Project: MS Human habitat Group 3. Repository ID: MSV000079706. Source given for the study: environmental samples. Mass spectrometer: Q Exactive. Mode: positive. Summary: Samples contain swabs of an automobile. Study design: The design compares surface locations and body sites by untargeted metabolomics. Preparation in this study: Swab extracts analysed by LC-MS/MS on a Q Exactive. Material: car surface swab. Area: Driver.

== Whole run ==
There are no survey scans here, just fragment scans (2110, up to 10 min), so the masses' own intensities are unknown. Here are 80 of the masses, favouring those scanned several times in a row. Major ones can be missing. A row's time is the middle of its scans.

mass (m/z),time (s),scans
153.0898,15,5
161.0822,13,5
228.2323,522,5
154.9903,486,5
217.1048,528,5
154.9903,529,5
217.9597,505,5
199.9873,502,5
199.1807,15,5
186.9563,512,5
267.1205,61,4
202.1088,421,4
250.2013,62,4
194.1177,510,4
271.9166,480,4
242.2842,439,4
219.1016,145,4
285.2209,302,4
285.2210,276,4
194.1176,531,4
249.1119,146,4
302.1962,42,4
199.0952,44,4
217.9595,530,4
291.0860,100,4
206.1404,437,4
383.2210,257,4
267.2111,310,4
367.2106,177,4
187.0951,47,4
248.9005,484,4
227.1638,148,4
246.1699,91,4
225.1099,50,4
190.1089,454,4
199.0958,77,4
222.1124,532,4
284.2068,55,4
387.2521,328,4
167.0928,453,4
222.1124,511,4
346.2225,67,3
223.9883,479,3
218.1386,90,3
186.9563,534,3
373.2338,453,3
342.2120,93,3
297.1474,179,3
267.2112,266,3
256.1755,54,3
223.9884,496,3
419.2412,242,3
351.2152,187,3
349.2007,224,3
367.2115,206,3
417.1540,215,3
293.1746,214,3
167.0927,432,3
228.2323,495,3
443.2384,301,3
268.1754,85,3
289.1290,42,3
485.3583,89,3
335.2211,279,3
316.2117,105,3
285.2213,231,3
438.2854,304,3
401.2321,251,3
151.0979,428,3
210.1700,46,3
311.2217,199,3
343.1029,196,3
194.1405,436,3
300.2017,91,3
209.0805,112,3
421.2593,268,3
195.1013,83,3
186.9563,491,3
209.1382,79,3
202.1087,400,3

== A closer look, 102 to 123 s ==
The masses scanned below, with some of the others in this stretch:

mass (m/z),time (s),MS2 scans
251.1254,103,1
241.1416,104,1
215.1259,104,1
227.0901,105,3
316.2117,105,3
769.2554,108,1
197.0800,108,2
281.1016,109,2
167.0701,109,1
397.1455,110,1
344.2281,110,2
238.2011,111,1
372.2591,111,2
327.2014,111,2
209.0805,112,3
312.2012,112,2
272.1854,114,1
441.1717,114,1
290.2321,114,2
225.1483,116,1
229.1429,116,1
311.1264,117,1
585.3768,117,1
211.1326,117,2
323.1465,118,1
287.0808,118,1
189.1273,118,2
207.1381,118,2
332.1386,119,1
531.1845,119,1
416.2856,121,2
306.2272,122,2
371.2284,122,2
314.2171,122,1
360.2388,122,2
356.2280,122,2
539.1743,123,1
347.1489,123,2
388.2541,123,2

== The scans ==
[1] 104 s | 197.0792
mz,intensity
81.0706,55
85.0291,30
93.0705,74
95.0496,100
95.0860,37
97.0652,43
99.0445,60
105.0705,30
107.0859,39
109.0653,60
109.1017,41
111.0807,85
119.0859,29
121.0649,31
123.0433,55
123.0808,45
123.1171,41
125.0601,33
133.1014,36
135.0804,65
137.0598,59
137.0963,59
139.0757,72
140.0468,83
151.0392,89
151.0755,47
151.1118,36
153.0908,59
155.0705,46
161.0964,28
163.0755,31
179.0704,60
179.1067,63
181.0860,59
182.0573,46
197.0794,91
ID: Best ion formula, uncertain: C8H14NaO4+. The call may need more than this one scan.

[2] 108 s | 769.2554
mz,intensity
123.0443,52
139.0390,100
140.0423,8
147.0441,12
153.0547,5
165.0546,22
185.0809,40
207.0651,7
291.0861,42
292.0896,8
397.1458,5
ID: Best ion formula, uncertain: C35H45O19+. (p = 0.67).
Peak assignments: 123.0443: C7H7O2+; 139.0390: C7H7O3+; 147.0441: C9H7O2+; 153.0547: C8H9O3+; 165.0546: C9H9O3+; 185.0809: C9H13O4+; 207.0651: C11H11O4+; 291.0861: C15H15O6+

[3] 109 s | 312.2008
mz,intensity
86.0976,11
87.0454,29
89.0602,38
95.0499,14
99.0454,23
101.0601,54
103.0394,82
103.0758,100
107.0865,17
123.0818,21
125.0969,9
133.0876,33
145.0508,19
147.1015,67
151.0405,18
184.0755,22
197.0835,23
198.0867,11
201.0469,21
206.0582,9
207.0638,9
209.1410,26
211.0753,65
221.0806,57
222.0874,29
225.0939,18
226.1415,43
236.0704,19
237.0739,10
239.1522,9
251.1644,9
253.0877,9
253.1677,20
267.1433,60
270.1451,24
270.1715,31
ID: Best ion formula, uncertain: C13H30NO7+. This scan alone may not settle the call.

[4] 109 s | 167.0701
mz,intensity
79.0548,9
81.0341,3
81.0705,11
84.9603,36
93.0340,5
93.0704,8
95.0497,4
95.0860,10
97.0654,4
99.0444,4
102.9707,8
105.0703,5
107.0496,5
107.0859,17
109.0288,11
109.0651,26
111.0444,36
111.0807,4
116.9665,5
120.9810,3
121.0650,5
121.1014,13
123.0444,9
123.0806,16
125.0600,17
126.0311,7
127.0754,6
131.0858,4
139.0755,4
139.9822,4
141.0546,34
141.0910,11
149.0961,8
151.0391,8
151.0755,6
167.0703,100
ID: Ion formula C9H11O3+; adduct and structure open. (p = 1.00).
Peak assignments: 79.0548: C6H7+ loss of C3H4O3; 81.0341: C5H5O+ loss of C4H6O2; 81.0705: C6H9+ loss of C3H2O3; 93.0340: C6H5O+ loss of C3H6O2; 93.0704: C7H9+ loss of C2H2O3; 95.0497: C6H7O+ loss of C3H4O2; 95.0860: C7H11+ loss of C2O3; 97.0654: C6H9O+ loss of C3H2O2; 99.0444: C5H7O2+ loss of C4H4O; 105.0703: C8H9+ loss of CH2O3; 107.0496: C7H7O+ loss of C2H4O2; 109.0288: C6H5O2+ loss of C3H6O; 109.0651: C7H9O+ loss of C2H2O2; 111.0444: C6H7O2+ loss of C3H4O; 111.0807: C7H11O+ loss of C2O2; 121.0650: C8H9O+ loss of CH2O2; 123.0444: C7H7O2+ loss of C2H4O; 123.0806: C8H11O+ loss of CO2; 125.0600: C7H9O2+ loss of C2H2O; 126.0311: C6H6O3+•; 139.0755: C8H11O2+ loss of CO; 141.0546: C7H9O3+ loss of C2H2; 151.0391: C8H7O3+ loss of CH4; 167.0703: C9H11O3+ precursor

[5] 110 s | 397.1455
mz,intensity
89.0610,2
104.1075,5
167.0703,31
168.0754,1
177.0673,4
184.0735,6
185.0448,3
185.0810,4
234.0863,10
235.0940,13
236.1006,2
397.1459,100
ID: C17H26NaO9+; most likely C17H26O9 as [M+Na]+. No structure assigned. (p = 0.76).
Peak assignments: 167.0703: C9H11O3+; 185.0448: C8H9O5+; 185.0810: C9H13O4+; 234.0863: C11H15NaO4+•; 235.0940: C11H16NaO4+; 397.1459: C17H26NaO9+ precursor
Structure candidates for C17H26O9 [M+Na]+, most likely first: Dihydrosyringin, COc1cc(CCCO)cc(OC)c1OC1OC(CO)C(O)C(O)C1O: 0.25; none of these: 0.75

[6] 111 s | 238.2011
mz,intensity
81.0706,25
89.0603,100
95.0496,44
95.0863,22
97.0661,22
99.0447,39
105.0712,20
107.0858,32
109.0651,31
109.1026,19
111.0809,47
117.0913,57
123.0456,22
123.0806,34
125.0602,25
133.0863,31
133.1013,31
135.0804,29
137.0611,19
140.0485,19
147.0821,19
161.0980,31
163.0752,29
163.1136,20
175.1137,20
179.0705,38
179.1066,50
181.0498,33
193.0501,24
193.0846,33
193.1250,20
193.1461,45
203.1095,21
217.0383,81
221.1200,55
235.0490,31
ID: Best ion formula, uncertain: C11H28NO4+. This scan alone may not settle the call. Some main peaks are unassigned, so the spectrum may be mixed.

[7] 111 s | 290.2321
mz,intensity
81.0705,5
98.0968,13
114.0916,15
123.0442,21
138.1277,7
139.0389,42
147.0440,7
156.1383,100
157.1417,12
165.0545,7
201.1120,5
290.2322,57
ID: Best ion formula, uncertain: C15H32NO4+. (p = 0.65).
Peak assignments: 81.0705: C6H9+; 98.0968: C6H12N+; 114.0916: C6H12NO+; 123.0442: C7H7O2+; 138.1277: C9H16N+; 156.1383: C9H18NO+; 290.2322: C15H32NO4+ precursor

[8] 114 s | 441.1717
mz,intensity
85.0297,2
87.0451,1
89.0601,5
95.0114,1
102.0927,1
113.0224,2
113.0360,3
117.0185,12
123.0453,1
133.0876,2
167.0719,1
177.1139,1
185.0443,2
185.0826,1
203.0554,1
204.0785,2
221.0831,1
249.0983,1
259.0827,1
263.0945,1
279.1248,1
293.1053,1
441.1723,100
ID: Best ion formula, uncertain: C19H30NaO10+. (p = 0.51).
Peak assignments: 87.0451: C4H7O2+; 89.0601: C4H9O2+; 95.0114: C3H4NaO2+; 113.0224: C5H5O3+; 117.0185: C4H5O4+; 185.0443: C8H9O5+; 203.0554: C8H11O6+; 204.0785: C12H12O3+•; 441.1723: C19H30NaO10+ precursor
Structure candidates for C19H30O10 [M+Na]+, most likely first: COc1cc(CCCO)ccc1OC(CO)COC1OC(CO)C(O)C(O)C1O: 0.07; CCC(O)c1ccc(OC(CO)COC2OC(CO)C(O)C(O)C2O)c(OC)c1: 0.04; none of these: 0.89

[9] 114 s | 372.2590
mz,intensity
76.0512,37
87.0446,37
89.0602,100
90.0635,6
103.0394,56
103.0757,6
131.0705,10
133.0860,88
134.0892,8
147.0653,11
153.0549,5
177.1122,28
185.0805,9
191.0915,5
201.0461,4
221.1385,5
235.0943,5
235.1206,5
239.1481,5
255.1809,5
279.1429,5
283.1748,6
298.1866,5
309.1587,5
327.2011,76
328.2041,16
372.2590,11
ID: C16H38NO8+; most likely C16H34O8 as [M+NH4]+. No structure assigned. (p = 0.81).
Peak assignments: 87.0446: C4H7O2+; 89.0602: C4H9O2+; 103.0394: C4H7O3+; 103.0757: C5H11O2+; 131.0705: C6H11O3+; 133.0860: C6H13O3+; 147.0653: C6H11O4+; 153.0549: C8H9O3+; 177.1122: C8H17O4+; 185.0805: C9H13O4+; 191.0915: C8H15O5+; 239.1481: C10H23O6+; 283.1748: C12H27O7+ loss of C4H11NO; 298.1866: C12H28NO7+ loss of C4H10O; 327.2011: C14H31O8+ loss of C2H7N; 372.2590: C16H38NO8+ precursor
Structure candidates for C16H34O8 [M+NH4]+, most likely first: CCOCCOCCOCCOCCOCCOCCOCCO: 0.13; none of these: 0.87

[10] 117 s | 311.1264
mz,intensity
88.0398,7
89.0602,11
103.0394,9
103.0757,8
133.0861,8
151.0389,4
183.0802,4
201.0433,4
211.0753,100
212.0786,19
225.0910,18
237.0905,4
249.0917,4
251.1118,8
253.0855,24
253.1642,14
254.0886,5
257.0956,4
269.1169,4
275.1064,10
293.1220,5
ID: Ranked ion formulas (unconfirmed): C11H23N2O6S+, score 0.64; C19H19O4+, score 0.29. Top candidate: [M+H]+ of C11H22N2O6S. Under C11H23N2O6S+: peaks explained: 275.1064 C11H19N2O4S+, 269.1169 C9H21N2O5S+, 257.0956 C11H17N2O3S+, 253.0855 C8H17N2O5S+, 249.0917 C9H17N2O4S+, 237.0905 C8H17N2O4S+, 225.0910 C7H17N2O4S+, 211.0753 C6H15N2O4S+, 201.0433 C5H13O6S+, 183.0802 C5H15N2O3S+, 151.0389 C8H7O3+, 133.0861 C6H13O3+, 103.0757 C5H11O2+, 103.0394 C4H7O3+, 89.0602 C4H9O2+, 88.0398 C3H6NO2+. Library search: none.

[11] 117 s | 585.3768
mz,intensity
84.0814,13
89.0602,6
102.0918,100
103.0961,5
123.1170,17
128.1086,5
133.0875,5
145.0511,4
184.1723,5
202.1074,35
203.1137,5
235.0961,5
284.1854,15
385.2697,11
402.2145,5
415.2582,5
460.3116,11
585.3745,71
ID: Best ion formula, uncertain: C30H53N2O9+. (p = 0.69).
Peak assignments: 84.0814: C5H10N+; 89.0602: C4H9O2+; 102.0918: C5H12NO+; 123.1170: C9H15+; 202.1074: C9H16NO4+; 235.0961: C13H15O4+; 284.1854: C15H26NO4+; 385.2697: C20H37N2O5+; 585.3745: C30H53N2O9+ precursor
Structure candidates for C30H52N2O9 [M+H]+, most likely first: CC1(C)CC(OC(=O)CCC(=O)OC2CC(C)(C)N(CCOC(=O)CCC(=O)O)C(C)(C)C2)CC(C)(C)N1CCO (in silico): 0.10; none of these: 0.90

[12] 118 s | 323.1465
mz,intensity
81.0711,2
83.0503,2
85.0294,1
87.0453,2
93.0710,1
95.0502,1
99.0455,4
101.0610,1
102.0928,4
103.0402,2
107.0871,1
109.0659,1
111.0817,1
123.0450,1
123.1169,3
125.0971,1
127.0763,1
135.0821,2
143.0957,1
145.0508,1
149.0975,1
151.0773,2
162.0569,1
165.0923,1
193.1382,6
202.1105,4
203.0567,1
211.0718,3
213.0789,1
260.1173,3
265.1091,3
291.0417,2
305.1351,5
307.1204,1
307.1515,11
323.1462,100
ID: Best ion formula, uncertain: C15H24NaO6+.

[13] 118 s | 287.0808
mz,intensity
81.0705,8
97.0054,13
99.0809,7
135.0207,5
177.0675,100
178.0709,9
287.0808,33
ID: Likely CCC1(COP(C)(=O)OC)COP(C)(=O)OC1 (C9H20O6P2, [M+H]+). (p = 0.77).
Peak assignments: 81.0705: C6H9+; 97.0054: CH6O3P+; 99.0809: C6H11O+; 135.0207: C4H8O3P+; 177.0675: C7H14O3P+ from *CC1(CC)COP(C)(=O)OC1; 287.0808: C9H21O6P2+ precursor
Structure candidates for C9H20O6P2 [M+H]+, most likely first: CCC1(COP(C)(=O)OC)COP(C)(=O)OC1: 0.77; none of these: 0.23

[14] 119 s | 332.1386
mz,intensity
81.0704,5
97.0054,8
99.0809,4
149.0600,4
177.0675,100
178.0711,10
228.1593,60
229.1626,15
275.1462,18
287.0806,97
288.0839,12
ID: Mass differences fit C2H7N to 287.0806. Low-mass fragments fit 81.0704 C6H9+. Formula: undetermined. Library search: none.

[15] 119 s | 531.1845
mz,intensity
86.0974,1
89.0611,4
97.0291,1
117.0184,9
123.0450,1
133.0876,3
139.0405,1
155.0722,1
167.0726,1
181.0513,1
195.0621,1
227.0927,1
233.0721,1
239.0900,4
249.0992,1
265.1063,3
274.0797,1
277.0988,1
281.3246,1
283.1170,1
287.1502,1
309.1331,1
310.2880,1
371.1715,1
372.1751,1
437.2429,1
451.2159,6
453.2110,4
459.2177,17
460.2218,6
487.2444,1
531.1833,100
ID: Ion formula C25H32NaO11+; adduct and structure open. This ion alone may not settle the call.

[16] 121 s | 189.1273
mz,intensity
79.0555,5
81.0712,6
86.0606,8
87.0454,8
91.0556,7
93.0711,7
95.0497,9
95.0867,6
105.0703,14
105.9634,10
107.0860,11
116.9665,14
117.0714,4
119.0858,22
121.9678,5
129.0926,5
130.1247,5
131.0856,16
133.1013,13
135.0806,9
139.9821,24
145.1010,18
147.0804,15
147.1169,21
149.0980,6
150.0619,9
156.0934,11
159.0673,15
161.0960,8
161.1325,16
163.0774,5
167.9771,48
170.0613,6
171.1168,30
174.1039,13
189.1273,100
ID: Ion formula C13H17O+; adduct and structure open. (p = 1.00).
Peak assignments: 95.0497: C6H7O+ loss of C7H10; 105.0703: C8H9+ loss of C5H8O; 107.0860: C8H11+ loss of C5H6O; 119.0858: C9H11+ loss of C4H6O; 131.0856: C10H11+ loss of C3H6O; 133.1013: C10H13+ loss of C3H4O; 135.0806: C9H11O+ loss of C4H6; 145.1010: C11H13+ loss of C2H4O; 147.0804: C10H11O+ loss of C3H6; 147.1169: C11H15+ loss of C2H2O; 156.0934: C12H12+•; 161.0960: C11H13O+ loss of C2H4; 161.1325: C12H17+ loss of CO; 171.1168: C13H15+ loss of H2O; 174.1039: C12H14O+•; 189.1273: C13H17O+ precursor

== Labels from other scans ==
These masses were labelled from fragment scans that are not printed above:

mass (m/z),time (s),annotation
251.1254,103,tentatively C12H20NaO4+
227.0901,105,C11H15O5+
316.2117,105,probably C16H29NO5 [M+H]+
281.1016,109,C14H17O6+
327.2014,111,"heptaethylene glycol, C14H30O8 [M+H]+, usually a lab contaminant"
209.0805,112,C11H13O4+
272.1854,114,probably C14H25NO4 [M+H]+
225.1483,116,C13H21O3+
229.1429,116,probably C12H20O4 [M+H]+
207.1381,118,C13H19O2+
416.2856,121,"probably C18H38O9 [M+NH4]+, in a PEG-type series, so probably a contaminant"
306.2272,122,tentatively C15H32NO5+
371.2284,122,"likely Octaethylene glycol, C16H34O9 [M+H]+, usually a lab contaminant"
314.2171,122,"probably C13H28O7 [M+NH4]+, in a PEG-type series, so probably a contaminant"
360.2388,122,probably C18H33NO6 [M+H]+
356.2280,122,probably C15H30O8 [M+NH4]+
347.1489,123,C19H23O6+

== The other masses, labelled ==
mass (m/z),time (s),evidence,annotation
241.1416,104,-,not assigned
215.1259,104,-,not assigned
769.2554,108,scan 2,tentatively C35H45O19+
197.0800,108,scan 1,tentatively C8H14NaO4+
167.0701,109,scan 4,C9H11O3+
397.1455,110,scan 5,probably C17H26O9 [M+Na]+
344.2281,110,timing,"probably [M+NH4]+ of the molecule that gives 327.2014 (heptaethylene glycol), usually a lab contaminant"
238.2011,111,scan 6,tentatively C11H28NO4+ (the spectrum may be mixed)
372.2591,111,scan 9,"probably C16H34O8 [M+NH4]+, in a PEG-type series, so probably a contaminant"
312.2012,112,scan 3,tentatively C13H30NO7+
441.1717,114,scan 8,tentatively C19H30NaO10+
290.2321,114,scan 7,tentatively C15H32NO4+
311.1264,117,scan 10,not assigned
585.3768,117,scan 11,tentatively C30H53N2O9+
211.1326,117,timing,probably [M+H-H2O]+ of the molecule that gives 229.1429 (C12H20O4)
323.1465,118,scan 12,tentatively C15H24NaO6+
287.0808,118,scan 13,"likely CCC1(COP(C)(=O)OC)COP(C)(=O)OC1, C9H20O6P2 [M+H]+, usually a lab contaminant"
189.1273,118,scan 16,C13H17O+
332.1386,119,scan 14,not assigned
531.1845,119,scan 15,probably C25H32NaO11+
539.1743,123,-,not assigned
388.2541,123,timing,"probably [M+NH4]+ of the molecule that gives 371.2284 (likely Octaethylene glycol), usually a lab contaminant"

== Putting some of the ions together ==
- At 111 s, 2 masses probably come from one molecule, heptaethylene glycol (C14H30O8), usually a lab contaminant: 327.2014 [M+H]+ and 344.2281 [M+NH4]+.
- At 116 s, 2 masses probably come from one molecule, C12H20O4: 229.1429 [M+H]+ and 211.1326 [M+H-H2O]+.
- At 122 s, 2 masses probably come from one molecule, likely Octaethylene glycol (C16H34O9), usually a lab contaminant: 371.2284 [M+H]+ and 388.2541 [M+NH4]+.